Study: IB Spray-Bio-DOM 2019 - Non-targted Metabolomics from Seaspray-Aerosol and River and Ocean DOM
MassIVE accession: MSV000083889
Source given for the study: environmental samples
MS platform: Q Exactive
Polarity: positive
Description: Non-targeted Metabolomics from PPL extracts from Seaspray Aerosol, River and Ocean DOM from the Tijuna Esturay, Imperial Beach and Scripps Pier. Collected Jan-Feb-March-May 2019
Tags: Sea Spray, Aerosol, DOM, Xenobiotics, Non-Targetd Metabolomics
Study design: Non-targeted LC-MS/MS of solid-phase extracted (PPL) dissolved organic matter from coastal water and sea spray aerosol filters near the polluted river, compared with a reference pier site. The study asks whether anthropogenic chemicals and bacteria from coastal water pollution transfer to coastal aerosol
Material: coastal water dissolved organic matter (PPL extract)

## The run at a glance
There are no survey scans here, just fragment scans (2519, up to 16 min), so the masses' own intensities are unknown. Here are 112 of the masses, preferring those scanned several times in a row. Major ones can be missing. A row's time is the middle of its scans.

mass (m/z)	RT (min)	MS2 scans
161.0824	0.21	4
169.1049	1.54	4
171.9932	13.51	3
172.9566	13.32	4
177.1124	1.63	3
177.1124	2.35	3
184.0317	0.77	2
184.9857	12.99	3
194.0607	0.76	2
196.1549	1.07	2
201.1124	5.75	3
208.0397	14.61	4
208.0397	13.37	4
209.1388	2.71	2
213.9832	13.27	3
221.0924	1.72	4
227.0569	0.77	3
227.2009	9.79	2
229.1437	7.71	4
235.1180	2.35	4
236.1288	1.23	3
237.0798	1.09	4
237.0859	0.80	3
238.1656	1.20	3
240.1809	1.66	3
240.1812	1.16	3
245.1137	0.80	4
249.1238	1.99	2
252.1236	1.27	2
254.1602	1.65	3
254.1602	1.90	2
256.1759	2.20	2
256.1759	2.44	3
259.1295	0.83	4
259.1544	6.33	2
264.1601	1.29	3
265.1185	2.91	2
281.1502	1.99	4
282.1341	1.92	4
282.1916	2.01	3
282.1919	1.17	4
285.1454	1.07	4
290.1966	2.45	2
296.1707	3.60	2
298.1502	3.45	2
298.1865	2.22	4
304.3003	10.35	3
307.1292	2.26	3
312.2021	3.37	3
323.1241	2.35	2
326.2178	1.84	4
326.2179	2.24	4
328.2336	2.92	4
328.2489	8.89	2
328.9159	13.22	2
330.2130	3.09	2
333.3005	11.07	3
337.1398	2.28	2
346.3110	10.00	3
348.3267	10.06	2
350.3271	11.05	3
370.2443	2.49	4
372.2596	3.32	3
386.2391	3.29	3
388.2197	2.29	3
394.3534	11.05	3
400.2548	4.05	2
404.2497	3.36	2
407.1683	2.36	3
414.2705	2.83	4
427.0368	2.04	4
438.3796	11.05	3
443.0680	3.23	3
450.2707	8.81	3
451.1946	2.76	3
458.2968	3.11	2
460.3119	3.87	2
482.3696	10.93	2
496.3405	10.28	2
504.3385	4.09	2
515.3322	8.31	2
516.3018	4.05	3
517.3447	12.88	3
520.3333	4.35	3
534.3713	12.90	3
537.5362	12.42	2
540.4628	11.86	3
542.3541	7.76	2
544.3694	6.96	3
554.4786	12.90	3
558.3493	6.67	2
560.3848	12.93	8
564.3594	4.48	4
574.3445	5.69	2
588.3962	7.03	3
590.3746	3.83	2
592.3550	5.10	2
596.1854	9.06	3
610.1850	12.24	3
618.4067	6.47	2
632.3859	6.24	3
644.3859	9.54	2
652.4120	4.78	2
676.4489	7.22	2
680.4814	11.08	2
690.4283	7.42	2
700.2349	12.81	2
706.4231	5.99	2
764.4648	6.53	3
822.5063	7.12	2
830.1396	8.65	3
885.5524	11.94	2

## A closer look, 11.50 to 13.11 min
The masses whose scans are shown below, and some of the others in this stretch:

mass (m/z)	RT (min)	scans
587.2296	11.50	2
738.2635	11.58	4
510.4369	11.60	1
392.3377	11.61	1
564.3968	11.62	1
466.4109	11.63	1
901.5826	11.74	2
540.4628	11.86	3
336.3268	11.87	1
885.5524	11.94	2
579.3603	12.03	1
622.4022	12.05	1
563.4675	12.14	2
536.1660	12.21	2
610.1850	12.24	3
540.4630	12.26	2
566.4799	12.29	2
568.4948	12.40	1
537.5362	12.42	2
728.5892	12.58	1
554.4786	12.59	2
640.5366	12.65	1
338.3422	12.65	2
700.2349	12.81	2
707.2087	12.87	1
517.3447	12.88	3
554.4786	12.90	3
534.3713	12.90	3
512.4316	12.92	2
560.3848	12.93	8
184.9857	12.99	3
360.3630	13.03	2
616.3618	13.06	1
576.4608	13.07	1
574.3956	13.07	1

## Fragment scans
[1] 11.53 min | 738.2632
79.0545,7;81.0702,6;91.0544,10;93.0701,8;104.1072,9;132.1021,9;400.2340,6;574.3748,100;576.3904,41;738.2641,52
By mass alone: 132.1021 C6H14NO2+, 104.1072 C5H14NO+, 93.0701 C7H9+, 91.0544 C7H7+, 81.0702 C6H9+, 79.0545 C6H7+.

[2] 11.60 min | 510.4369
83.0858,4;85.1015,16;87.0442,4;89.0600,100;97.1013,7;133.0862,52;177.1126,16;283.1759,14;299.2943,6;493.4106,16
[M+NH4]+ of C27H56O7; a weak lead is CCCCCCCCCCCCCCCOCCOCCOCCOCCOCCOCCO or something close to it. Confidence 0.50. Likely class: Organooxygen compounds.
Peaks:
  493.4106 C27H57O7+
  283.1759 C12H27O7+
  97.1013 C7H13+
  85.1015 C6H13+

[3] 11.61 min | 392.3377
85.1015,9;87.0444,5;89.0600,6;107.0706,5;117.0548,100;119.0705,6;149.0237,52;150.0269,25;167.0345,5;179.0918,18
Likely formula C21H42O5 ([M+NH4]+, ion C21H46NO5+). A better scan would help confirm this. Confidence 0.81.
Peaks:
  179.0918 C7H15O5+
  119.0705 C5H11O3+
  117.0548 C5H9O3+
  107.0706 C4H11O3+
  87.0444 C4H7O2+
  85.1015 C6H13+
Structure candidates for C21H42O5 [M+NH4]+, most likely first:
  CCCCCCCCCCCCCCOCCOCCOCC(=O)OC (in silico): 14%
  other: 86%

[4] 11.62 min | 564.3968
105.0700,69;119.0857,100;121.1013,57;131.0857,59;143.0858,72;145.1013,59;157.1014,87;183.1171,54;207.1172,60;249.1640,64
By mass alone: 157.1014 C12H13+, 145.1013 C11H13+, 143.0858 C11H11+, 131.0857 C10H11+, 121.1013 C9H13+, 119.0857 C9H11+, 105.0700 C8H9+.

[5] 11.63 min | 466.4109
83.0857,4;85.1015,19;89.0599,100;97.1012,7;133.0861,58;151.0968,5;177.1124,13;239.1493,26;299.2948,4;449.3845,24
[M+NH4]+ of C25H52O6; a weak lead is CCCCCCCCCCCCCCCOCCOCCOCCOCCOCCO or something close to it. Confidence 0.53. Likely class: Organooxygen compounds.
Peaks:
  449.3845 C25H53O6+
  239.1493 C10H23O6+
  151.0968 C6H15O4+
  97.1012 C7H13+
  85.1015 C6H13+
  83.0857 C6H11+

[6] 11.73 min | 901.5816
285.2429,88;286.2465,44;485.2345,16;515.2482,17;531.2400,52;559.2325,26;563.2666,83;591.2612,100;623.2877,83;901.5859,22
Likely formula C56H76N4O6 ([M+H]+, ion C56H77N4O6+). Confidence 0.80. Likely class: Tetrapyrroles and derivatives. A better scan would help confirm this.
Peaks:
  901.5859 precursor
  623.2877 C36H39N4O6+
  591.2612 C35H35N4O5+
  563.2666 C34H35N4O4+
  531.2400 C33H31N4O3+
  285.2429 C17H33O3+

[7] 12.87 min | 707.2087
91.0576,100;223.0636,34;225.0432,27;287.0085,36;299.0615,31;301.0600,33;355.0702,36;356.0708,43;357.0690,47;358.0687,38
No confident match or formula.

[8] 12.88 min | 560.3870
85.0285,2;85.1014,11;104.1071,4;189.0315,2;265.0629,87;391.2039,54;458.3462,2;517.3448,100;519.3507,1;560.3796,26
By mass alone: 85.1014 C6H13+. Ranked ion formulas (unconfirmed): C33H55NO4P+ 0.34.

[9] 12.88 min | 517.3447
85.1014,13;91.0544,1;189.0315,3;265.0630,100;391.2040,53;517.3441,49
Ion formula probably C31H50O4P+. Confidence 0.88. Likely class: Organic phosphoric acids and derivatives.
Peaks:
  517.3441 precursor
  391.2040 C22H32O4P+
  265.0630 C13H14O4P+
  85.1014 C6H13+

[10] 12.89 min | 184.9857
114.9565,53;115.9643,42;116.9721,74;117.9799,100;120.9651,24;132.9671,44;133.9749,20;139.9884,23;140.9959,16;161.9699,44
Likely inorganic or metal-containing ion. Confidence 0.80.

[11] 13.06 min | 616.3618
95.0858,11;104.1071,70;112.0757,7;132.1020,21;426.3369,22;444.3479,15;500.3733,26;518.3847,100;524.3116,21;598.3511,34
Mass differences fit H2O to 598.3511, H3PO4 to 518.3847. Ranked ion formulas (unconfirmed): C31H55NO9P+ 0.84. The first would be C31H54NO9P as [M+H]+. Under C31H55NO9P+: peaks explained: 598.3511 C31H53NO8P+, 518.3847 C31H52NO5+, 444.3479 C28H46NO3+, 426.3369 C28H44NO2+, 132.1020 C6H14NO2+, 112.0757 C6H10NO+, 104.1071 C5H14NO+, 95.0858 C7H11+.

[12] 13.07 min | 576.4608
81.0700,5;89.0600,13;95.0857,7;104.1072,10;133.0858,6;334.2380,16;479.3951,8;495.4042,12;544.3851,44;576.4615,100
The ion is C33H63NNaO5+. A better scan would help confirm this.

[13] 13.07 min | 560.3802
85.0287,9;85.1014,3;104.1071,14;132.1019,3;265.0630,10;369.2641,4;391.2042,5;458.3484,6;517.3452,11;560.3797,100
By mass alone: 132.1019 C6H14NO2+, 104.1071 C5H14NO+, 85.1014 C6H13+, 85.0287 C4H5O2+.

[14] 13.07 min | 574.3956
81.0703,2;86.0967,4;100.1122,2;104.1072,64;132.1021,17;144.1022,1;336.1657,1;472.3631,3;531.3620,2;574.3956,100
Ranked ion formulas (unconfirmed): C30H56NO9+ 0.85. Under C30H56NO9+: peaks explained: 472.3631 C26H50NO6+, 132.1021 C6H14NO2+, 104.1072 C5H14NO+, 86.0967 C5H12N+.

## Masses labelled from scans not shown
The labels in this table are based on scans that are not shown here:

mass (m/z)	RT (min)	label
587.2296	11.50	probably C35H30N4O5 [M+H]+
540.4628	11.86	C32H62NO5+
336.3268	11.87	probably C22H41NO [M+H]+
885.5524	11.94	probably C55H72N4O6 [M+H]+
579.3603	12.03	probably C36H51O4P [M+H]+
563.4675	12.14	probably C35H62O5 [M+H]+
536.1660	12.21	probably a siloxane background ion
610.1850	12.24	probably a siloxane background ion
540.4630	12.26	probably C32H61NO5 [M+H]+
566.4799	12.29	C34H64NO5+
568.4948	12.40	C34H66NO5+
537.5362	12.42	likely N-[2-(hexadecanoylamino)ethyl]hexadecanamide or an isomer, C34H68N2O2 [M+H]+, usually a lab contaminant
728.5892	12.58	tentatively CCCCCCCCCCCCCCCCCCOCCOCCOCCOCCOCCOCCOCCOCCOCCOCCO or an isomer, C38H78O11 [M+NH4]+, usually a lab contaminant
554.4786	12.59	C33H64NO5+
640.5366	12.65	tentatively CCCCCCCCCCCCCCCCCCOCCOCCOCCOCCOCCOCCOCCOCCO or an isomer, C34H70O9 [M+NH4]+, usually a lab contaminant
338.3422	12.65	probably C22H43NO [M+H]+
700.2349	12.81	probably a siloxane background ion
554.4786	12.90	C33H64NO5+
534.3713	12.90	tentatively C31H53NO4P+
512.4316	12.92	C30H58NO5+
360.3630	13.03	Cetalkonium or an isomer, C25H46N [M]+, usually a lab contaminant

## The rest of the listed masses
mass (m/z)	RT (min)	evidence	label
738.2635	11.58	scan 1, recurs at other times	no label (perhaps background, or a peak's tail)
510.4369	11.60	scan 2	tentatively CCCCCCCCCCCCCCCOCCOCCOCCOCCOCCOCCO or an isomer, C27H56O7 [M+NH4]+, usually a lab contaminant
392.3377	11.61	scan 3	probably C21H42O5 [M+NH4]+
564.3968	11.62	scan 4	no label
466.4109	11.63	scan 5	tentatively CCCCCCCCCCCCCCCOCCOCCOCCOCCOCCO or an isomer, C25H52O6 [M+NH4]+, usually a lab contaminant
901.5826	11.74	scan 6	probably C56H76N4O6 [M+H]+
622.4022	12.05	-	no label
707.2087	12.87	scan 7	no label
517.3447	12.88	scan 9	tentatively C31H50O4P+
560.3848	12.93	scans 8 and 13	no label
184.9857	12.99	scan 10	probably an inorganic or metal-containing ion
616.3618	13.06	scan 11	no label
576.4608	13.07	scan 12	probably C33H63NNaO5+
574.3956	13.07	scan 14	no label